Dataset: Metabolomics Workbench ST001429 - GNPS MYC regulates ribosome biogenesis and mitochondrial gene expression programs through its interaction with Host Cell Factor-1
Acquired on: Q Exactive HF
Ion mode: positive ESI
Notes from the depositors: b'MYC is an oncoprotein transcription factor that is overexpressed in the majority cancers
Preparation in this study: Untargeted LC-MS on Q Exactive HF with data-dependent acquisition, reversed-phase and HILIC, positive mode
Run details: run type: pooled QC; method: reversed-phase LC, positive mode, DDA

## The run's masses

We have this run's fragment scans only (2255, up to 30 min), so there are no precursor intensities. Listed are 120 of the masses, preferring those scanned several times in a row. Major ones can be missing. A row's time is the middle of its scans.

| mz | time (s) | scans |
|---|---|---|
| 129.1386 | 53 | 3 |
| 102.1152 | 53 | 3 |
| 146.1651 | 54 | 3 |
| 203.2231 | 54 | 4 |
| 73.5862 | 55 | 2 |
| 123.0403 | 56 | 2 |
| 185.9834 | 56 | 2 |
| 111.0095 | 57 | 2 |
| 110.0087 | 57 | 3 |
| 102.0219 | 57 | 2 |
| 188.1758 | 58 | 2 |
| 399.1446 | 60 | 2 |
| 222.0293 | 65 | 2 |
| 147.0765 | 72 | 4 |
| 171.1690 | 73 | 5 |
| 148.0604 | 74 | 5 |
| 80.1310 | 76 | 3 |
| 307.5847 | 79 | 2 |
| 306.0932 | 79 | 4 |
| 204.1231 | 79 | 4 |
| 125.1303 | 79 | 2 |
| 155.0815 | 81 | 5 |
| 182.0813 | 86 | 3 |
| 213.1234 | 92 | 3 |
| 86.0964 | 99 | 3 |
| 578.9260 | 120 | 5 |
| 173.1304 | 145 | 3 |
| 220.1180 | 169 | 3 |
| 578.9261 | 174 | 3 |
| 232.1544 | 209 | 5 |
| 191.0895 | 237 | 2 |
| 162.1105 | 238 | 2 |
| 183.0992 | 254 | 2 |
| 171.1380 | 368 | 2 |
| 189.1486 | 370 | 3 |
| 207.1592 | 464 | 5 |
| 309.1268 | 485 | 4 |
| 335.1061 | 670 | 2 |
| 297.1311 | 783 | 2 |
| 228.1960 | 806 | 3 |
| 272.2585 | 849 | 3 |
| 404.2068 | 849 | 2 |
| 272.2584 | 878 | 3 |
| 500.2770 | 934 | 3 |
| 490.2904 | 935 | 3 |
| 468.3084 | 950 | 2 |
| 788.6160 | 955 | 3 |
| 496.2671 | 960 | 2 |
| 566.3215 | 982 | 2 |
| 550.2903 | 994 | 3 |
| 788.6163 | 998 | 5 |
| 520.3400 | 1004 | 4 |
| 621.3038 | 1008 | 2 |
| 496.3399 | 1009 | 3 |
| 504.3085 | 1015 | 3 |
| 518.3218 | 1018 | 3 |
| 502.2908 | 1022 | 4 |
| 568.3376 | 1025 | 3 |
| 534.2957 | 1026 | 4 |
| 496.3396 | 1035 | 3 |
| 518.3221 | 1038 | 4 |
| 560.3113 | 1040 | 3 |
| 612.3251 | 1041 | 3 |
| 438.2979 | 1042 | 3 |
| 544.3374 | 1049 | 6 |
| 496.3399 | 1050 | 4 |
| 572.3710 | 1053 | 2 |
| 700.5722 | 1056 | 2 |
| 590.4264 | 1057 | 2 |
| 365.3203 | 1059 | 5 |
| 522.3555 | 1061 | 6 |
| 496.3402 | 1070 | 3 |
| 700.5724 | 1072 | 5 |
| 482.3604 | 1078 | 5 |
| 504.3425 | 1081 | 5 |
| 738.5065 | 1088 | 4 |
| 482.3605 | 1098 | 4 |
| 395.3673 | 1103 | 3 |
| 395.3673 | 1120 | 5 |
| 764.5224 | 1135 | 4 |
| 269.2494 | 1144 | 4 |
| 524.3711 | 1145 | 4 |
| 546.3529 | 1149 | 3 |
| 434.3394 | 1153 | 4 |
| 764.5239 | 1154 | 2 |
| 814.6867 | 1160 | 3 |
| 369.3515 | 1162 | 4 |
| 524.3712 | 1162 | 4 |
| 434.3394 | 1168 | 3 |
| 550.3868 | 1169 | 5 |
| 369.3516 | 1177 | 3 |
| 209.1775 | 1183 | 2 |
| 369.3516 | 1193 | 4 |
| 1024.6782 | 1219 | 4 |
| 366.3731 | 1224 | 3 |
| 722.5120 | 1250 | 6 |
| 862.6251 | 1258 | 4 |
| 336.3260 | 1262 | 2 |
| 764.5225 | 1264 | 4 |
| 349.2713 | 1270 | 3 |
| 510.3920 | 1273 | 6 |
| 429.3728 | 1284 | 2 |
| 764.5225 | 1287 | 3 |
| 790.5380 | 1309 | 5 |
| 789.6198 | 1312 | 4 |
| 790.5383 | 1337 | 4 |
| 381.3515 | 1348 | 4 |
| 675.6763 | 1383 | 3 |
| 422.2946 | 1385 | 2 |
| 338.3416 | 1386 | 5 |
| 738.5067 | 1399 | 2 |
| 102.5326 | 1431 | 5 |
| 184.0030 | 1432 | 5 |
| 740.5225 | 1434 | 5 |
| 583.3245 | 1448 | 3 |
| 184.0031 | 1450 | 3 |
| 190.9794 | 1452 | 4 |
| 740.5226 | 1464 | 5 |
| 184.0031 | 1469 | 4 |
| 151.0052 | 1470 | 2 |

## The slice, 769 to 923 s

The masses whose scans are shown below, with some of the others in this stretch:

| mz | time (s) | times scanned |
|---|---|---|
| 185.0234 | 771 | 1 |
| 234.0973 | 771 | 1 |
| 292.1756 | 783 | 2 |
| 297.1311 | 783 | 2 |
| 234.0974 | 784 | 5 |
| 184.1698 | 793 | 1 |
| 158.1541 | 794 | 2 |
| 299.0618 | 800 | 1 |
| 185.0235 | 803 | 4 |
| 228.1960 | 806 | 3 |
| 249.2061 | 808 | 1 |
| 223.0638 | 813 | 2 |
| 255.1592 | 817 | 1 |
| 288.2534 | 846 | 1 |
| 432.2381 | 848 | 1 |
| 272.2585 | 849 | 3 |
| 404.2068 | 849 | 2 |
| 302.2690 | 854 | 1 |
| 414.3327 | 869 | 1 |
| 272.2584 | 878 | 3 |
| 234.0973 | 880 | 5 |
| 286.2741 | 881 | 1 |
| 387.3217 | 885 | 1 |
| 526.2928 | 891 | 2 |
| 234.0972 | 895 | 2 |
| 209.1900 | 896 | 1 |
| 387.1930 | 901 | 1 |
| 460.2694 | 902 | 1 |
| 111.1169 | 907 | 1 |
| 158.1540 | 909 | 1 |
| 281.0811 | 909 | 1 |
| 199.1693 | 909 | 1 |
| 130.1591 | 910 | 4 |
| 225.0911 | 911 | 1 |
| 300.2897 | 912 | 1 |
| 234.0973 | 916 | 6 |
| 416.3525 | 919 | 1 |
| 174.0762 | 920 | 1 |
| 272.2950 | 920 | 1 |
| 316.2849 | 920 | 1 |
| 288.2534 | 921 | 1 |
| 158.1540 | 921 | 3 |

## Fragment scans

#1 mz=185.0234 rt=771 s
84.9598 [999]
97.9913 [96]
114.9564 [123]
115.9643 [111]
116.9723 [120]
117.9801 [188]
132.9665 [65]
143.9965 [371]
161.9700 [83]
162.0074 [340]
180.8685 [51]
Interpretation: Reads as inorganic or metal-containing ion. Confidence 0.80.

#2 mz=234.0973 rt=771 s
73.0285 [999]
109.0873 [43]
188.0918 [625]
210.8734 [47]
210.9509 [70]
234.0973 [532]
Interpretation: Ion formula C9H16NO6+; adduct and structure open. Confidence 0.97. Class: Carboxylic acids and derivatives.
Candidates for C9H15NO6 [M+H]+, with the chance of each:
- 2-[bis(2-formyloxyethyl)amino]ethyl formate, O=COCCN(CCOC=O)CCOC=O 7%
- 3-[bis(2-carboxyethyl)amino]propanoic acid, O=C(O)CCN(CCC(=O)O)CCC(=O)O 7%
- something else 86%
Assigned peaks:
- 234.0973 C9H16NO6+ (precursor)
- 188.0918 C8H14NO4+ (loss of CH2O2)
- 73.0285 C3H5O2+ (loss of C6H11NO4)

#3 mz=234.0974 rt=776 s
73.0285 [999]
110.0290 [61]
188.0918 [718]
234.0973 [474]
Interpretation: Ion C9H16NO6+, likely [M+H]+ of C9H15NO6; structure open. Confidence 0.87. Class: Carboxylic acids and derivatives.
Candidates for C9H15NO6 [M+H]+, with the chance of each:
- 2-[bis(2-formyloxyethyl)amino]ethyl formate, O=COCCN(CCOC=O)CCOC=O 28%
- 3-[bis(2-formyloxyethyl)amino]propanoic acid, O=COCCN(CCOC=O)CCC(=O)O 4%
- something else 68%
Assigned peaks:
- 234.0973 C9H16NO6+ (precursor)
- 188.0918 C8H14NO4+ (loss of CH2O2)
- 73.0285 C3H5O2+ (loss of C6H11NO4)

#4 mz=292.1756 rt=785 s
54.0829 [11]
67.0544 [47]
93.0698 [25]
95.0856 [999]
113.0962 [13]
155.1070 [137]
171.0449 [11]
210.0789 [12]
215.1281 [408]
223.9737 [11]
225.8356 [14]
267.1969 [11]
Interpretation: Ion C13H26NO6+, likely [M+NH4]+ of C13H22O6; structure open. Confidence 1.00. Class: Carboxylic acids and derivatives.
Assigned peaks:
- 215.1281 C11H19O4+ (loss of C2H7NO2)
- 155.1070 C9H15O2+ (loss of C4H11NO4)
- 95.0856 C7H11+ (loss of C6H15NO6)
- 67.0544 C5H7+

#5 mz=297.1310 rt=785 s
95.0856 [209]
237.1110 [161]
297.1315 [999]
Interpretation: Elutes with scan 4, and the two masses fit one molecule, C13H22O6, as [M+NH4]+ there and [M+Na]+ here. That would make the ion C13H22NaO6+.
Candidates for C13H22O6 [M+Na]+, with the chance of each:
- 4,7-diacetyloxyheptyl acetate, CC(=O)OCCCC(CCCOC(C)=O)OC(C)=O 27%
- something else 73%
Assigned peaks:
- 297.1315 C13H22NaO6+ (precursor)
- 95.0856 C7H11+

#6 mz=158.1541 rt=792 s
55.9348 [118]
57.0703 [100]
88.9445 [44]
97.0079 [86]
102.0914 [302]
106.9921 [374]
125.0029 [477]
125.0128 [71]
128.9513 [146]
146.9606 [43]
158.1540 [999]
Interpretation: Ion C9H20NO+, likely [M+H]+ of C9H19NO; structure open.

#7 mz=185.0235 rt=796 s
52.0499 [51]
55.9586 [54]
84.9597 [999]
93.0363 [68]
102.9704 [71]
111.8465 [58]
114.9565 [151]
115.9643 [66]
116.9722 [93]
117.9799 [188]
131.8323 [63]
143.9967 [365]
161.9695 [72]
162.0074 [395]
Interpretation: Reads as calcium adduct ion (CaC5H9N2O3+). Confidence 0.93.

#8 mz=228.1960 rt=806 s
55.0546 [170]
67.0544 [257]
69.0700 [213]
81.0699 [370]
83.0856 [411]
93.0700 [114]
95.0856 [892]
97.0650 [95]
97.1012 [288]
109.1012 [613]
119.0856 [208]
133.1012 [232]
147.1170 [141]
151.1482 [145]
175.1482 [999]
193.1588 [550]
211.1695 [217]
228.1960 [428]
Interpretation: Ion formula C13H26NO2+; adduct and structure open. Confidence 1.00. Class: Fatty Acyls.
Assigned peaks:
- 228.1960 C13H26NO2+ (precursor)
- 211.1695 C13H23O2+ (loss of NH3)
- 193.1588 C13H21O+ (loss of H2O + NH3)
- 175.1482 C13H19+ (loss of 2 H2O + NH3)
- 151.1482 C11H19+ (loss of C2H7NO2)
- 147.1170 C11H15+
- 133.1012 C10H13+
- 119.0856 C9H11+
- 109.1012 C8H13+ (loss of C5H13NO2)
- 97.1012 C7H13+ (loss of C6H13NO2)
- 97.0650 C6H9O+ (loss of C7H17NO)
- 95.0856 C7H11+ (loss of C6H15NO2)
- 93.0700 C7H9+
- 83.0856 C6H11+ (loss of C7H15NO2)
- 81.0699 C6H9+ (loss of C7H17NO2)
- 69.0700 C5H9+ (loss of C8H17NO2)
- 67.0544 C5H7+ (loss of C8H19NO2)
- 55.0546 C4H7+ (loss of C9H19NO2)

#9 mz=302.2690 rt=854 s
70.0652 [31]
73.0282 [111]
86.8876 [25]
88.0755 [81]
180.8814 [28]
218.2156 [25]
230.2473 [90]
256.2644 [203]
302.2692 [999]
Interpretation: Ion C17H36NO3+, likely [M+H]+ of C17H35NO3; structure open. Confidence 0.73.
Assigned peaks:
- 302.2692 C17H36NO3+ (precursor)
- 256.2644 C16H34NO+ (loss of CH2O2)
- 230.2473 C14H32NO+ (loss of C3H4O2)
- 88.0755 C4H10NO+
- 73.0282 C3H5O2+
- 70.0652 C4H8N+

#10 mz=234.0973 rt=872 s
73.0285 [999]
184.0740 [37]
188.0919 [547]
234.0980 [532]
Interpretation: Ion C9H16NO6+, likely [M+H]+ of C9H15NO6; structure open. Confidence 0.90.
Assigned peaks:
- 234.0980 C9H16NO6+ (precursor)
- 188.0919 C8H14NO4+ (loss of CH2O2)
- 73.0285 C3H5O2+ (loss of C6H11NO4)

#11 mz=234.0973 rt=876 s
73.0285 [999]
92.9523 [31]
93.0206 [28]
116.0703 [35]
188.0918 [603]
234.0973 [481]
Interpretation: Ion formula C9H16NO6+; adduct and structure open. Confidence 0.99. Class: Carboxylic acids and derivatives.
Candidates for C9H15NO6 [M+H]+, with the chance of each:
- 2-[bis(2-formyloxyethyl)amino]ethyl formate, O=COCCN(CCOC=O)CCOC=O 42%
- 3-[bis(2-formyloxyethyl)amino]propanoic acid, O=COCCN(CCOC=O)CCC(=O)O 5%
- 3-[bis(2-carboxyethyl)amino]propanoic acid, O=C(O)CCN(CCC(=O)O)CCC(=O)O 4%
- something else 49%
Assigned peaks:
- 234.0973 C9H16NO6+ (precursor)
- 188.0918 C8H14NO4+ (loss of CH2O2)
- 73.0285 C3H5O2+ (loss of C6H11NO4)

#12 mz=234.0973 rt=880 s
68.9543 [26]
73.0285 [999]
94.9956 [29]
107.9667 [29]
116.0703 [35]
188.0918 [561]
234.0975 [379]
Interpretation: Ion formula C9H16NO6+; adduct and structure open. Confidence 0.99. Class: Carboxylic acids and derivatives.
Candidates for C9H15NO6 [M+H]+, with the chance of each:
- 2-[bis(2-formyloxyethyl)amino]ethyl formate, O=COCCN(CCOC=O)CCOC=O 42%
- 3-[bis(2-formyloxyethyl)amino]propanoic acid, O=COCCN(CCOC=O)CCC(=O)O 5%
- 3-[bis(2-carboxyethyl)amino]propanoic acid, O=C(O)CCN(CCC(=O)O)CCC(=O)O 4%
- something else 49%
Assigned peaks:
- 234.0975 C9H16NO6+ (precursor)
- 188.0918 C8H14NO4+ (loss of CH2O2)
- 73.0285 C3H5O2+ (loss of C6H11NO4)

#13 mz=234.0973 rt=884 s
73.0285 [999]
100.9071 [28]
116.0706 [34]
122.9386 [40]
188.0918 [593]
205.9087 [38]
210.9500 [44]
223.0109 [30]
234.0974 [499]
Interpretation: Ion formula C9H16NO6+; adduct and structure open. Confidence 0.99. Class: Carboxylic acids and derivatives.
Candidates for C9H15NO6 [M+H]+, with the chance of each:
- 2-[bis(2-formyloxyethyl)amino]ethyl formate, O=COCCN(CCOC=O)CCOC=O 42%
- 3-[bis(2-formyloxyethyl)amino]propanoic acid, O=COCCN(CCOC=O)CCC(=O)O 5%
- 3-[bis(2-carboxyethyl)amino]propanoic acid, O=C(O)CCN(CCC(=O)O)CCC(=O)O 4%
- something else 49%
Assigned peaks:
- 234.0974 C9H16NO6+ (precursor)
- 188.0918 C8H14NO4+ (loss of CH2O2)
- 73.0285 C3H5O2+ (loss of C6H11NO4)

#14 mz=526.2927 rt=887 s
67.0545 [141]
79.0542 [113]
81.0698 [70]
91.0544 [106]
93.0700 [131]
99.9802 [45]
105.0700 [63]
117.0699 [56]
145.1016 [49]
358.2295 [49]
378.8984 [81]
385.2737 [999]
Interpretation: Lipid: LPE 22:6 (C27H44NO7P, [M+H]+).
Assigned peaks:
- 385.2737 C25H37O3+ (loss of C2H8NO4P)
- 145.1016 C11H13+
- 117.0699 C9H9+
- 105.0700 C8H9+
- 93.0700 C7H9+
- 91.0544 C7H7+
- 81.0698 C6H9+
- 79.0542 C6H7+
- 67.0545 C5H7+

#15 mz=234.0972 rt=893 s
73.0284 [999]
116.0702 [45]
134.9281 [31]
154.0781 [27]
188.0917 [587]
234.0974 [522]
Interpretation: Ion formula C9H16NO6+; adduct and structure open. Confidence 0.99. Class: Carboxylic acids and derivatives.
Candidates for C9H15NO6 [M+H]+, with the chance of each:
- 2-[bis(2-formyloxyethyl)amino]ethyl formate, O=COCCN(CCOC=O)CCOC=O 42%
- 3-[bis(2-formyloxyethyl)amino]propanoic acid, O=COCCN(CCOC=O)CCC(=O)O 5%
- 3-[bis(2-carboxyethyl)amino]propanoic acid, O=C(O)CCN(CCC(=O)O)CCC(=O)O 4%
- something else 49%
Assigned peaks:
- 234.0974 C9H16NO6+ (precursor)
- 188.0917 C8H14NO4+ (loss of CH2O2)
- 116.0702 C5H10NO2+ (loss of C4H6O4)
- 73.0284 C3H5O2+ (loss of C6H11NO4)

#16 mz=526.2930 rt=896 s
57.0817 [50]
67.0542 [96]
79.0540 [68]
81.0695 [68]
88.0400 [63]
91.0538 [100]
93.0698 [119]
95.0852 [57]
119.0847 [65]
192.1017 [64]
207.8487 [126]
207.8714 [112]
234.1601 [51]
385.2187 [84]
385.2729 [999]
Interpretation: Lipid: LPE 22:6 (C27H44NO7P, [M+H]+).
Assigned peaks:
- 385.2729 C25H37O3+ (loss of C2H8NO4P)
- 192.1017 C11H14NO2+
- 119.0847 C9H11+
- 95.0852 C7H11+
- 93.0698 C7H9+
- 91.0538 C7H7+
- 88.0400 C3H6NO2+
- 81.0695 C6H9+
- 79.0540 C6H7+
- 67.0542 C5H7+

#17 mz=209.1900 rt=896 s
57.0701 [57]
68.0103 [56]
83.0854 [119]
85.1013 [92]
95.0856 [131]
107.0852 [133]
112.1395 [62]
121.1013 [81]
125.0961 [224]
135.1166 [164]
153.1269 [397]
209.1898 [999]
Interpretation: Ion formula C14H25O+; adduct and structure open. Confidence 1.00.
Candidates for C14H26O2 [M+H-H2O]+, with the chance of each:
- 2,4,7,9-Tetramethyl-5-decyne-4,7-diol, CC(C)CC(C)(O)C#CC(C)(O)CC(C)C 21%
- something else 79%
Assigned peaks:
- 209.1898 C14H25O+ (precursor)
- 153.1269 C10H17O+ (loss of C4H8)
- 135.1166 C10H15+ (loss of C4H10O)
- 125.0961 C8H13O+ (loss of C6H12)
- 121.1013 C9H13+ (loss of C5H12O)
- 107.0852 C8H11+ (loss of C6H14O)
- 95.0856 C7H11+ (loss of C7H14O)
- 85.1013 C6H13+ (loss of C8H12O)
- 83.0854 C6H11+ (loss of C8H14O)
- 57.0701 C4H9+ (loss of C10H16O)

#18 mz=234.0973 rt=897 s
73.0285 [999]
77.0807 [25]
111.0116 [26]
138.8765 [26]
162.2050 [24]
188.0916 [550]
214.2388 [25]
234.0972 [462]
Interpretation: Ion formula C9H16NO6+; adduct and structure open. Confidence 0.98.
Assigned peaks:
- 234.0972 C9H16NO6+ (precursor)
- 188.0916 C8H14NO4+ (loss of CH2O2)
- 73.0285 C3H5O2+ (loss of C6H11NO4)

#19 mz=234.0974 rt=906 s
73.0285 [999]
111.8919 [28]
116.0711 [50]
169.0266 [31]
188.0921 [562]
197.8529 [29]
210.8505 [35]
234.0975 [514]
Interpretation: Ion formula C9H16NO6+; adduct and structure open. Confidence 0.99. Class: Carboxylic acids and derivatives.
Candidates for C9H15NO6 [M+H]+, with the chance of each:
- 2-[bis(2-formyloxyethyl)amino]ethyl formate, O=COCCN(CCOC=O)CCOC=O 42%
- 3-[bis(2-formyloxyethyl)amino]propanoic acid, O=COCCN(CCOC=O)CCC(=O)O 5%
- 3-[bis(2-carboxyethyl)amino]propanoic acid, O=C(O)CCN(CCC(=O)O)CCC(=O)O 4%
- something else 49%
Assigned peaks:
- 234.0975 C9H16NO6+ (precursor)
- 188.0921 C8H14NO4+ (loss of CH2O2)
- 116.0711 C5H10NO2+ (loss of C4H6O4)
- 73.0285 C3H5O2+ (loss of C6H11NO4)

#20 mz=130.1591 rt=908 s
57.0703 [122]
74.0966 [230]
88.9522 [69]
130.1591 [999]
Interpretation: Ion formula C8H20N+; adduct and structure open. Confidence 1.00. Class: Organonitrogen compounds.
Assigned peaks:
- 130.1591 C8H20N+ (precursor)
- 74.0966 C4H12N+ (loss of C4H8)
- 57.0703 C4H9+ (loss of C4H11N)

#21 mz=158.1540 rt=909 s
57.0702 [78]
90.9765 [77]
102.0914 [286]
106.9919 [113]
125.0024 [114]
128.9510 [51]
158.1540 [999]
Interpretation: Ion formula C9H20NO+; adduct and structure open. Confidence 1.00.
Assigned peaks:
- 158.1540 C9H20NO+ (precursor)
- 102.0914 C5H12NO+ (loss of C4H8)
- 57.0702 C4H9+ (loss of C5H11NO)

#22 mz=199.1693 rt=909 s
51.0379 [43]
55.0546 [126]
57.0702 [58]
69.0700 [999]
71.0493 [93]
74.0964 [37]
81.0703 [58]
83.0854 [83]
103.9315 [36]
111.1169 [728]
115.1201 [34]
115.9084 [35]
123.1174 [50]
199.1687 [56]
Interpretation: Ion formula C12H23O2+; adduct and structure open. Confidence 1.00.
Assigned peaks:
- 199.1687 C12H23O2+ (precursor)
- 123.1174 C9H15+ (loss of C3H8O2)
- 111.1169 C8H15+ (loss of C4H8O2)
- 83.0854 C6H11+ (loss of C6H12O2)
- 81.0703 C6H9+ (loss of C6H14O2)
- 71.0493 C4H7O+ (loss of C8H16O)
- 69.0700 C5H9+ (loss of C7H14O2)
- 57.0702 C4H9+ (loss of C8H14O2)
- 55.0546 C4H7+ (loss of C8H16O2)

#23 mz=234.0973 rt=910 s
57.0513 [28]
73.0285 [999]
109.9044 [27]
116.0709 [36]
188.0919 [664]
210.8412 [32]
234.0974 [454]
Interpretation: Ion formula C9H16NO6+; adduct and structure open. Confidence 0.99.
Candidates for C9H15NO6 [M+H]+, with the chance of each:
- 2-[bis(2-formyloxyethyl)amino]ethyl formate, O=COCCN(CCOC=O)CCOC=O 42%
- 3-[bis(2-formyloxyethyl)amino]propanoic acid, O=COCCN(CCOC=O)CCC(=O)O 5%
- 3-[bis(2-carboxyethyl)amino]propanoic acid, O=C(O)CCN(CCC(=O)O)CCC(=O)O 4%
- something else 49%
Assigned peaks:
- 234.0974 C9H16NO6+ (precursor)
- 188.0919 C8H14NO4+ (loss of CH2O2)
- 73.0285 C3H5O2+ (loss of C6H11NO4)

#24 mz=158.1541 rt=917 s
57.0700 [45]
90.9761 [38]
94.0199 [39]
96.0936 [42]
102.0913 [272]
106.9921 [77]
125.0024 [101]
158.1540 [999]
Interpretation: Ion formula C9H20NO+; adduct and structure open. Confidence 1.00.
Assigned peaks:
- 158.1540 C9H20NO+ (precursor)
- 102.0913 C5H12NO+ (loss of C4H8)
- 57.0700 C4H9+ (loss of C5H11NO)

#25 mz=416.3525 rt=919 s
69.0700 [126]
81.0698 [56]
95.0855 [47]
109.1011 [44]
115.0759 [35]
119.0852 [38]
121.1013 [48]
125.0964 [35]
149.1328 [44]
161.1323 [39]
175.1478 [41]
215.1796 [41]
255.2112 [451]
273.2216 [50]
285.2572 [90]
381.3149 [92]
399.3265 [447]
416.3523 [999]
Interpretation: Ion formula C27H46NO2+; adduct and structure open. Confidence 1.00.
Assigned peaks:
- 416.3523 C27H46NO2+ (precursor)
- 399.3265 C27H43O2+ (loss of NH3)
- 381.3149 C27H41O+ (loss of H2O + NH3)
- 285.2572 C21H33+ (loss of C6H13NO2)
- 273.2216 C19H29O+ (loss of C8H17NO)
- 255.2112 C19H27+ (loss of C8H19NO2)
- 215.1796 C16H23+
- 175.1478 C13H19+
- 161.1323 C12H17+
- 149.1328 C11H17+
- 125.0964 C8H13O+
- 121.1013 C9H13+
- 119.0852 C9H11+
- 115.0759 C6H11O2+
- 109.1011 C8H13+
- 95.0855 C7H11+
- 81.0698 C6H9+
- 69.0700 C5H9+

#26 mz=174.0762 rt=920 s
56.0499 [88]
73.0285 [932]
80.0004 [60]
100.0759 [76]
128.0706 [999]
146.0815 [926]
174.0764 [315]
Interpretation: Ion formula C7H12NO4+; adduct and structure open. Confidence 0.98.
Assigned peaks:
- 174.0764 C7H12NO4+ (precursor)
- 146.0815 C6H12NO3+ (loss of CO)
- 128.0706 C6H10NO2+ (loss of CH2O2)
- 100.0759 C5H10NO+ (loss of C2H2O3)
- 73.0285 C3H5O2+ (loss of C4H7NO2)
- 56.0499 C3H6N+ (loss of C4H6O4)

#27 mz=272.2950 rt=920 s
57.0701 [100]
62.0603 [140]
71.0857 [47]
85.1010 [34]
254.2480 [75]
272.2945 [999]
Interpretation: Ion C17H38NO+, likely [M+H]+ of C17H37NO; structure open. Confidence 0.97.
Candidates for C17H37NO [M+H]+, with the chance of each:
- CCCCCCCCCCCCCC(C)NCCO (in silico) 12%
- 2-pentadecoxyethanamine, CCCCCCCCCCCCCCCOCCN 10%
- something else 78%
Assigned peaks:
- 272.2945 C17H38NO+ (precursor)
- 85.1010 C6H13+ (loss of C11H25NO)
- 71.0857 C5H11+
- 62.0603 C2H8NO+
- 57.0701 C4H9+

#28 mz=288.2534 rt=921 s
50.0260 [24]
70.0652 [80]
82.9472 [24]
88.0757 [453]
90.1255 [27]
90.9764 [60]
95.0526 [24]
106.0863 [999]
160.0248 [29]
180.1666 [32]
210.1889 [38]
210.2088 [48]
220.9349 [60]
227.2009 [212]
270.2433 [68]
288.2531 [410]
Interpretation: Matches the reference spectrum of Lauryl diethanolamide. Formula C16H33NO3, ion [M+H]+, structure C(CCCC)CCCCCCC(=O)N(CCO)CCO. The spectrum does not place double bonds or branches.
Assigned peaks:
- 288.2531 C16H34NO3+ (precursor)
- 270.2433 C16H32NO2+ (loss of H2O)
- 227.2009 C14H27O2+ (loss of C2H7NO)
- 106.0863 C4H12NO2+ (loss of C12H22O)
- 88.0757 C4H10NO+
- 70.0652 C4H8N+

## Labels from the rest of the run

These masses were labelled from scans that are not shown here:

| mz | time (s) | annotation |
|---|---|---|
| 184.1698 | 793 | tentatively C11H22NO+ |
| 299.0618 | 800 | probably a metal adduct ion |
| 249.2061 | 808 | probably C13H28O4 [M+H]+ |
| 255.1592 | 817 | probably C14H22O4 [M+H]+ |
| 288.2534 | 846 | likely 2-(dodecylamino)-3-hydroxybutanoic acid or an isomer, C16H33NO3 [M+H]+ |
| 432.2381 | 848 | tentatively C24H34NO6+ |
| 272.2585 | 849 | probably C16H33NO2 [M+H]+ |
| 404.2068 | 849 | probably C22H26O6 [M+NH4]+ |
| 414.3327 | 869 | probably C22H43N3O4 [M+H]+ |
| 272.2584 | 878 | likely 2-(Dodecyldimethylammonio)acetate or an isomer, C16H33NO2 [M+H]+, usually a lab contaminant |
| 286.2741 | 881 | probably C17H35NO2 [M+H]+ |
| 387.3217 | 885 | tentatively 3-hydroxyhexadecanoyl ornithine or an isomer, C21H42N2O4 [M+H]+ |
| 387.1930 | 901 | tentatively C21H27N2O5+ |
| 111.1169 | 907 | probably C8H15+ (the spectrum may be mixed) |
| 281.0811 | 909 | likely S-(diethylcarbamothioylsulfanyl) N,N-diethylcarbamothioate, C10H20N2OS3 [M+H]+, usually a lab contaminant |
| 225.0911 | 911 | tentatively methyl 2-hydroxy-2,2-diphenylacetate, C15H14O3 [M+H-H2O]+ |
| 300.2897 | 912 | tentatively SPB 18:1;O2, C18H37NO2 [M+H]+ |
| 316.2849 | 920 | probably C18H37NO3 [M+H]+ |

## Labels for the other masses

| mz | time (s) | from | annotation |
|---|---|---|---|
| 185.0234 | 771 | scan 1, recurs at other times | probably an inorganic or metal-containing ion (perhaps background, or a peak's tail) |
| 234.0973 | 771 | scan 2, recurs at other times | C9H16NO6+ (perhaps background, or a peak's tail) |
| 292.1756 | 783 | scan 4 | probably C13H22O6 [M+NH4]+ |
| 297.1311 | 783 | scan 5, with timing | probably [M+Na]+ of the molecule that gives 292.1756 (C13H22O6) |
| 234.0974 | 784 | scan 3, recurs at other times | probably C9H15NO6 [M+H]+ (perhaps background, or a peak's tail) |
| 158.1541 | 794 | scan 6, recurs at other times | probably C9H19NO [M+H]+ (perhaps background, or a peak's tail) |
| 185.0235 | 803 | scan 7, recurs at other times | probably a calcium adduct ion (perhaps background, or a peak's tail) |
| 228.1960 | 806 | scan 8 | C13H26NO2+ |
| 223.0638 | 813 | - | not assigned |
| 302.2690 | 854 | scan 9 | probably C17H35NO3 [M+H]+ |
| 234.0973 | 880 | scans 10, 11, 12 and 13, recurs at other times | probably C9H15NO6 [M+H]+ (perhaps background, or a peak's tail) |
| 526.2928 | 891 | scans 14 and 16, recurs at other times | LPE 22:6, C27H44NO7P [M+H]+ (perhaps background, or a peak's tail) |
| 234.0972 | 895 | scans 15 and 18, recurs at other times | C9H16NO6+ (perhaps background, or a peak's tail) |
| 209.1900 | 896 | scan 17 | C14H25O+ |
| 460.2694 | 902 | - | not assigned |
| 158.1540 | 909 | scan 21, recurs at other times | C9H20NO+ (perhaps background, or a peak's tail) |
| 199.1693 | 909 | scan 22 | C12H23O2+ |
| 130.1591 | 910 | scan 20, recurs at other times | C8H20N+ (perhaps background, or a peak's tail) |
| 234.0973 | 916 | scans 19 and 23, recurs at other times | C9H16NO6+ (perhaps background, or a peak's tail) |
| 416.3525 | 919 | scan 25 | C27H46NO2+ |
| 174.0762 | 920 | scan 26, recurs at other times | C7H12NO4+ (perhaps background, or a peak's tail) |
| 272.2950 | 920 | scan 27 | probably C17H37NO [M+H]+ |
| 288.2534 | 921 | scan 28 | putatively Lauryl diethanolamide or an isomer, C16H33NO3 [M+H]+, usually a lab contaminant |
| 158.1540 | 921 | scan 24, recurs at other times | C9H20NO+ (perhaps background, or a peak's tail) |

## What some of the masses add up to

- At 783 s, 2 masses probably come from one molecule, C13H22O6: 292.1756 [M+NH4]+ and 297.1311 [M+Na]+.